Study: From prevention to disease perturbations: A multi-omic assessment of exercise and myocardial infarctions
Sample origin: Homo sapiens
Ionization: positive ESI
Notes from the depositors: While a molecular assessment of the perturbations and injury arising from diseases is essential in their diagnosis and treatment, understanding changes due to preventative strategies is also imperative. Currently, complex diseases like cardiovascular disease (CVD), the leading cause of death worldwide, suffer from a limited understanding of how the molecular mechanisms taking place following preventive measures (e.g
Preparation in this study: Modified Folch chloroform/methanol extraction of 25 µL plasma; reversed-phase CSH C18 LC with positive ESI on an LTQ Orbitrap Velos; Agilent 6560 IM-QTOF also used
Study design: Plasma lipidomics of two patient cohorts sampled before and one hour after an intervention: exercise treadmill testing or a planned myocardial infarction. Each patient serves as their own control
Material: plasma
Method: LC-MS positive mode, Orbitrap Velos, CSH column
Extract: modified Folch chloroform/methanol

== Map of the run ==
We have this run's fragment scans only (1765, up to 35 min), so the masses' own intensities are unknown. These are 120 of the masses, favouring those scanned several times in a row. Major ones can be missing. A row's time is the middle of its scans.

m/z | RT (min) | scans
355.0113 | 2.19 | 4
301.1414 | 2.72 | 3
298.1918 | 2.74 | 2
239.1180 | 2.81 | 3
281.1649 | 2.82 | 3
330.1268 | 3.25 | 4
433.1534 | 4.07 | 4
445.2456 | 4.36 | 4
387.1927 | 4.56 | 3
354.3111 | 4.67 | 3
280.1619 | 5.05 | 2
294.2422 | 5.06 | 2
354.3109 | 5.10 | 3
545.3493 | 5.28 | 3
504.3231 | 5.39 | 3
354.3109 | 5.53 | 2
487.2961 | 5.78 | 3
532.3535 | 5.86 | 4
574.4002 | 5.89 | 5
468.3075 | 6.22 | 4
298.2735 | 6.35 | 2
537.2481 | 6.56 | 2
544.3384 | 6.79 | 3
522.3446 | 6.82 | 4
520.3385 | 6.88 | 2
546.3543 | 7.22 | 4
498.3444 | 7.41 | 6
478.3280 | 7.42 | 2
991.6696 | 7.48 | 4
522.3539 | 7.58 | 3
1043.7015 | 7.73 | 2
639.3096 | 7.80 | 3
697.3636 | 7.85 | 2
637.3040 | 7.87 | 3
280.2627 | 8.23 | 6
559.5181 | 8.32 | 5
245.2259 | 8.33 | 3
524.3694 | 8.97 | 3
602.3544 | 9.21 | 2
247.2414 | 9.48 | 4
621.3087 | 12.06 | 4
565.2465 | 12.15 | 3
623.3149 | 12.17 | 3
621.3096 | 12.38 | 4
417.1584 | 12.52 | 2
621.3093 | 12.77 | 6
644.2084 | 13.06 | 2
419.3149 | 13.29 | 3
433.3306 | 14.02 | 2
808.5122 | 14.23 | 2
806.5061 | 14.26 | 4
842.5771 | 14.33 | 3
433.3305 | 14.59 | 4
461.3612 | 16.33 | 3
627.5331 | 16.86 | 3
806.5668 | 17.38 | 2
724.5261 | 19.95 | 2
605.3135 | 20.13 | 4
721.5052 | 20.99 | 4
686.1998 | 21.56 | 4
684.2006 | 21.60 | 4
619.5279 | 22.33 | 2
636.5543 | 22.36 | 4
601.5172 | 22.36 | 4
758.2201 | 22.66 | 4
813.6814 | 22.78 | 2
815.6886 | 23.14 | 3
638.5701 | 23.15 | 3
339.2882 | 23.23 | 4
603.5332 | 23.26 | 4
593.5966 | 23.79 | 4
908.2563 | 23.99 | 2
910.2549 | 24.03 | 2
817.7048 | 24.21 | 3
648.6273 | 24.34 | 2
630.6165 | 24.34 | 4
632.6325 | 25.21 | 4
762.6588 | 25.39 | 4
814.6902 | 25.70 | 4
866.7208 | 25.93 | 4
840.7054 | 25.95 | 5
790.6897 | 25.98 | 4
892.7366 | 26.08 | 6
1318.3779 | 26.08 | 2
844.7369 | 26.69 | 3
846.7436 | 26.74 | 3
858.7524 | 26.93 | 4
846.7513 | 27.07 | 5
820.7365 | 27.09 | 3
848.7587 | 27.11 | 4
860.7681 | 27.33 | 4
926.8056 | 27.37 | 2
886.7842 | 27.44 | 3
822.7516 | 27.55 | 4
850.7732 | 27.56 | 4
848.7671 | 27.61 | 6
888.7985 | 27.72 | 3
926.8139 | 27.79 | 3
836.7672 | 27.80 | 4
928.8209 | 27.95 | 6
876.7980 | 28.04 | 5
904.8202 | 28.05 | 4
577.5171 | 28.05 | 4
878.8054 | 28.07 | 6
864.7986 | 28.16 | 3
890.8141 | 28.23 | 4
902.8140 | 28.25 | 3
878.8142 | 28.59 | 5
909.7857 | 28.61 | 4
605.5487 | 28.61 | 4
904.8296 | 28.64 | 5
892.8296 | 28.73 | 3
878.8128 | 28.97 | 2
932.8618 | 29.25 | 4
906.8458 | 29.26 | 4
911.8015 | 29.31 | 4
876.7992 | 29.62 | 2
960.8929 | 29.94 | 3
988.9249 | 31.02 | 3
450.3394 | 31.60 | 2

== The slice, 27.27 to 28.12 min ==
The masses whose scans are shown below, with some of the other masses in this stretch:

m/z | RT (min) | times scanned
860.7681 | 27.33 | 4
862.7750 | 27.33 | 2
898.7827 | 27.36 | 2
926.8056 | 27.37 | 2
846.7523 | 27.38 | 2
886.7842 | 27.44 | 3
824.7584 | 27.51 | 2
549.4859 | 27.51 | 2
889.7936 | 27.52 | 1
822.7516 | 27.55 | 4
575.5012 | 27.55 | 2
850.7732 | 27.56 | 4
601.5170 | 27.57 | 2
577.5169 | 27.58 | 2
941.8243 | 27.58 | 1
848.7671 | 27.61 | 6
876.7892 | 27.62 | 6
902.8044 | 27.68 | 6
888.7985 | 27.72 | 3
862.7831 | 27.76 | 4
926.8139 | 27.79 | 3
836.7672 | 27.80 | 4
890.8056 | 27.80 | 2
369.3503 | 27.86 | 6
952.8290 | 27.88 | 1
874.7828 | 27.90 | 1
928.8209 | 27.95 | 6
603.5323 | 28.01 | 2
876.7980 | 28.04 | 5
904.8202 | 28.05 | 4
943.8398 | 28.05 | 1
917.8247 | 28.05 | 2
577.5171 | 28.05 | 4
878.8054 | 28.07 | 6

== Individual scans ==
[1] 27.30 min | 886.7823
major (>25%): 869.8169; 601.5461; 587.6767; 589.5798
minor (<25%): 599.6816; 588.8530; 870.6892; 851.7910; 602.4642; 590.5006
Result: Best ion formula, uncertain: C56H104NO6+.

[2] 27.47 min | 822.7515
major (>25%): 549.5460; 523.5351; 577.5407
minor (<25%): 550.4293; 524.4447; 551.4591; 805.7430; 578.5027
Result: Best ion formula, uncertain: C51H100NO6+. A better scan would help confirm this. Estimated probability 0.79.

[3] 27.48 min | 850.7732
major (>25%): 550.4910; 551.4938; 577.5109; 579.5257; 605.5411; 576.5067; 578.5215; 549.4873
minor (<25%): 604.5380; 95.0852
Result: Best ion formula, uncertain: C53H102NO6+. The selected precursor is its M+2 isotope peak.

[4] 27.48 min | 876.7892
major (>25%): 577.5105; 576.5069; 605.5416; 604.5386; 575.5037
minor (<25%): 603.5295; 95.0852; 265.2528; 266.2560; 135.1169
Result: Composition C55H104NO6+; not identified further. The selected precursor is its M+2 isotope peak.

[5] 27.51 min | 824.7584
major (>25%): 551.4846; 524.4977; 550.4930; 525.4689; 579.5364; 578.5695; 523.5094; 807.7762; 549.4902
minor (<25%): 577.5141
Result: Best ion formula, uncertain: C51H100NO6+. The selected precursor is its M+2 isotope peak.

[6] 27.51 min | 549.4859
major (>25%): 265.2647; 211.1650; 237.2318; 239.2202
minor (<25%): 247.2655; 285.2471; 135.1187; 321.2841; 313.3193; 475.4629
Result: Best ion formula, uncertain: C35H65O4+.

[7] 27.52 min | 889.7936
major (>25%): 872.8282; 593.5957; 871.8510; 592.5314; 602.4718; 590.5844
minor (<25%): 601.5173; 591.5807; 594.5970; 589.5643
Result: Best ion formula, uncertain: C55H105N2O6+. Another ion of the same compound would help confirm this.

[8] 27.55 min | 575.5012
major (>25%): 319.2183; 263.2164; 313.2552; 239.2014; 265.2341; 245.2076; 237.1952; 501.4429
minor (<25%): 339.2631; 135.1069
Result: Best ion formula, uncertain: C37H67O4+. A better scan would help confirm this. Some main peaks are unassigned, so the spectrum may be mixed.

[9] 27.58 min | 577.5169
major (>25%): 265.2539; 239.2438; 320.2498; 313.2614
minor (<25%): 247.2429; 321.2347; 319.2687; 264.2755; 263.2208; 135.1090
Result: Best ion formula, uncertain: C37H69O4+.

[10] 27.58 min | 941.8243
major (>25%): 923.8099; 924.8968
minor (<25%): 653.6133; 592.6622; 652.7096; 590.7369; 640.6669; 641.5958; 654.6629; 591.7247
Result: Best ion formula, uncertain: C59H109N2O6+. Another ion of the same compound would help confirm this.

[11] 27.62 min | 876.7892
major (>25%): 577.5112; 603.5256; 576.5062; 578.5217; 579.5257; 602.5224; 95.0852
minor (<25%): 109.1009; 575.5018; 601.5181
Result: Best ion formula, uncertain: C55H104NO6+. The selected precursor is its M+2 isotope peak.

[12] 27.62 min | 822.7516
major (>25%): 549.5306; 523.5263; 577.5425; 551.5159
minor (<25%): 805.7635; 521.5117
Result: Best ion formula, uncertain: C51H100NO6+. A better scan would help confirm this.

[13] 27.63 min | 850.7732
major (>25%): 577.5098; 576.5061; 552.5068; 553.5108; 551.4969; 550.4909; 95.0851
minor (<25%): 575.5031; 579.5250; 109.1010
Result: Composition C53H102NO6+; not identified further. The selected precursor is its M+2 isotope peak.

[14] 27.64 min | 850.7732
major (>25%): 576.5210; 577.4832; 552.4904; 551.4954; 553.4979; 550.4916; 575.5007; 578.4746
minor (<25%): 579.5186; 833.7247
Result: Best ion formula, uncertain: C53H102NO6+. The selected precursor is its M+2 isotope peak.

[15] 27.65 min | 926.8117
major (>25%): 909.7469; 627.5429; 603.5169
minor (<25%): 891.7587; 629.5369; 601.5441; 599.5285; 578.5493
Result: Composition C59H108NO6+; not identified further. A better scan would help confirm this.

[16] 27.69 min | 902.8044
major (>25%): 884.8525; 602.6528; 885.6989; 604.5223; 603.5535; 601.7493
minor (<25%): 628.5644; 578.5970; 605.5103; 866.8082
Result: Best ion formula, uncertain: C57H106NO6+. The selected precursor is its M+2 isotope peak.

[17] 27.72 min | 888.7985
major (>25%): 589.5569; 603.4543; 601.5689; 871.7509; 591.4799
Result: Best ion formula, uncertain: C56H106NO6+.

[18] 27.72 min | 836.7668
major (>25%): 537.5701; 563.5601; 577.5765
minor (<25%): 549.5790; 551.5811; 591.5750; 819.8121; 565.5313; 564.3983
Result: Composition C52H102NO6+; not identified further. A better scan would help confirm this.

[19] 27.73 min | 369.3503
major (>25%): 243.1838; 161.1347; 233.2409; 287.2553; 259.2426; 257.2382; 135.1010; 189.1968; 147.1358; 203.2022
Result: Best ion formula, uncertain: C27H45+. A better scan would help confirm this. Some main peaks are unassigned, so the spectrum may be mixed.

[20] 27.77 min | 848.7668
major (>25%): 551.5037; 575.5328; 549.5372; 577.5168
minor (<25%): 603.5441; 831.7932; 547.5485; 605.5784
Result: C53H102NO6+; most likely C53H98O6 as [M+NH4]+. No structure assigned.

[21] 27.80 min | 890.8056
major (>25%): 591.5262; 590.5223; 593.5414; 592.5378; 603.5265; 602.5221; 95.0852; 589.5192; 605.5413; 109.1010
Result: Best ion formula, uncertain: C56H106NO6+. The selected precursor is its M+2 isotope peak.

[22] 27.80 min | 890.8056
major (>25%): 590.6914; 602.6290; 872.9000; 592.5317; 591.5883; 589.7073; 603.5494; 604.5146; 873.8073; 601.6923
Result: Composition C56H106NO6+; not identified further. The selected precursor is its M+2 isotope peak.

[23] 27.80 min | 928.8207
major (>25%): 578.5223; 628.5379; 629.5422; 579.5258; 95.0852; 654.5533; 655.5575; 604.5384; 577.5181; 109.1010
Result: Best ion formula, uncertain: C59H108NO6+. The selected precursor is its M+2 isotope peak. Estimated probability 0.90.

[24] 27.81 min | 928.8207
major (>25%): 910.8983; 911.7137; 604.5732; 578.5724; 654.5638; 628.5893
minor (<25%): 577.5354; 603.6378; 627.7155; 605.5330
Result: Best ion formula, uncertain: C59H108NO6+. The selected precursor is its M+2 isotope peak.

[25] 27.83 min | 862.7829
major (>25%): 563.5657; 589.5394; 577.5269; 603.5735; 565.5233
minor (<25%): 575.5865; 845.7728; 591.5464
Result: Best ion formula, uncertain: C54H104NO6+.

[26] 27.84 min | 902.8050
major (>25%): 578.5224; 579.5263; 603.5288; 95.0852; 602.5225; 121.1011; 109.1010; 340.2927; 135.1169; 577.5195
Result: Composition C57H106NO6+; not identified further. The selected precursor is its M+2 isotope peak.

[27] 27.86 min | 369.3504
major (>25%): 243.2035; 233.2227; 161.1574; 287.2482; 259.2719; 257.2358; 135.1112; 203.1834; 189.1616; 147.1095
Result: Best ion formula, uncertain: C27H45+. A better scan would help confirm this. Some main peaks are unassigned, so the spectrum may be mixed.

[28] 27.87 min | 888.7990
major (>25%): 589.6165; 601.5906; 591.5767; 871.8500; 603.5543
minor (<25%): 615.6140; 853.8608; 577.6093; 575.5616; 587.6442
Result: Best ion formula, uncertain: C56H106NO6+. Estimated probability 0.79.
Fragment ions:
601.5906 C41H77O2+
603.5543 C36H75O6+

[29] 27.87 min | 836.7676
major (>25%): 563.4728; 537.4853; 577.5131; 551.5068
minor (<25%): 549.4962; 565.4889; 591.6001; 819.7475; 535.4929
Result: Composition C52H102NO6+; not identified further.

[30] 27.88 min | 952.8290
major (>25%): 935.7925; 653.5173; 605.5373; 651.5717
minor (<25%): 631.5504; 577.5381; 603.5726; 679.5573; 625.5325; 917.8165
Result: Composition C61H110NO6+; not identified further.

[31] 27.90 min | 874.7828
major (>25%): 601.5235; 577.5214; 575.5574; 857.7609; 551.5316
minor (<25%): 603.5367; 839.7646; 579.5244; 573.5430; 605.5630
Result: Composition C55H104NO6+; not identified further.

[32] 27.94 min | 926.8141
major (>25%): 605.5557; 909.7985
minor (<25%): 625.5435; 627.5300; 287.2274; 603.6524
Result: Best ion formula, uncertain: C59H108NO6+. A better scan would help confirm this.

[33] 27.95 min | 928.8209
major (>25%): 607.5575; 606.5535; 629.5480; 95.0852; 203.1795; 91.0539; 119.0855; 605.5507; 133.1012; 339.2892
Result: Composition C59H108NO6+; not identified further. Estimated probability 0.92. Class: Glycerolipids. The selected precursor is its M+2 isotope peak.

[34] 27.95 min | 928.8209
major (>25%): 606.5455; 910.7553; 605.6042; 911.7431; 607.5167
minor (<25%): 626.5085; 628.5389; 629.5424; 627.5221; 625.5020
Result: Best ion formula, uncertain: C59H108NO6+. The selected precursor is its M+2 isotope peak.

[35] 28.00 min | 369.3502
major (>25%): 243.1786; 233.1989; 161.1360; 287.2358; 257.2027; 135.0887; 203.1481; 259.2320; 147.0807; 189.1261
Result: Best ion formula, uncertain: C27H45+. A better scan would help confirm this. Some main peaks are unassigned, so the spectrum may be mixed.

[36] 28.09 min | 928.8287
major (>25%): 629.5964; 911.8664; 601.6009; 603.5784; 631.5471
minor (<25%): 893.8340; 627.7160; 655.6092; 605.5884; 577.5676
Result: Composition C59H110NO6+; not identified further. A better scan would help confirm this.

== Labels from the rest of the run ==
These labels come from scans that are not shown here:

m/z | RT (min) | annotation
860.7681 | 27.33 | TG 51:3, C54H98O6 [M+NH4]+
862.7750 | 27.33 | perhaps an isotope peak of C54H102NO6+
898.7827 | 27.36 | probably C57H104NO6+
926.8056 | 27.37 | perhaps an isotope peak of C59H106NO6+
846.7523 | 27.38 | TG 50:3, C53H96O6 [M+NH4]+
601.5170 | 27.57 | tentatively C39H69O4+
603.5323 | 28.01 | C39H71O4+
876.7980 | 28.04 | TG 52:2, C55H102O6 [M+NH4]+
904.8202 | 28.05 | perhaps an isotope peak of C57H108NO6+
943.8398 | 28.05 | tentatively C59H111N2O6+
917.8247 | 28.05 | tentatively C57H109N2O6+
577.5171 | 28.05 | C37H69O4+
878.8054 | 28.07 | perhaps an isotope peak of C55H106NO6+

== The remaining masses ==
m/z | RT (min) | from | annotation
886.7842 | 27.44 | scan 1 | tentatively C56H104NO6+
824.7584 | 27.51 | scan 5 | perhaps an isotope peak of C51H100NO6+
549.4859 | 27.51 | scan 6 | tentatively C35H65O4+
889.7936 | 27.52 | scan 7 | tentatively C55H105N2O6+
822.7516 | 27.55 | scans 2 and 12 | tentatively C51H100NO6+
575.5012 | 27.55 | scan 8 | tentatively C37H67O4+ (the spectrum may be mixed)
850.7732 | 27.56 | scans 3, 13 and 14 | perhaps an isotope peak of C53H102NO6+
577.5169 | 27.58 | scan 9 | tentatively C37H69O4+
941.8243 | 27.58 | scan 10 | tentatively C59H109N2O6+
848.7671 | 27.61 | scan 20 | probably C53H98O6 [M+NH4]+
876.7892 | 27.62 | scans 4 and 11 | perhaps an isotope peak of C55H104NO6+
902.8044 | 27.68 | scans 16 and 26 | perhaps an isotope peak of C57H106NO6+
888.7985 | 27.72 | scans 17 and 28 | tentatively C56H106NO6+
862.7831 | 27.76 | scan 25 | tentatively C54H104NO6+
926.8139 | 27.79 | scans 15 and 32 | probably C59H108NO6+
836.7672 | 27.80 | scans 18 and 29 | probably C52H102NO6+
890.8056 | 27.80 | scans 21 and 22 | perhaps an isotope peak of C56H106NO6+
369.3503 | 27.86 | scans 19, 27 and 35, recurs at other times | tentatively C27H45+ (the spectrum may be mixed) (perhaps background, or a peak's tail)
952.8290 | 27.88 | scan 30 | probably C61H110NO6+
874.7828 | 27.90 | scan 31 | probably C55H104NO6+
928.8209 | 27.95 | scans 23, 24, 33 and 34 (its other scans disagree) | perhaps an isotope peak of C59H108NO6+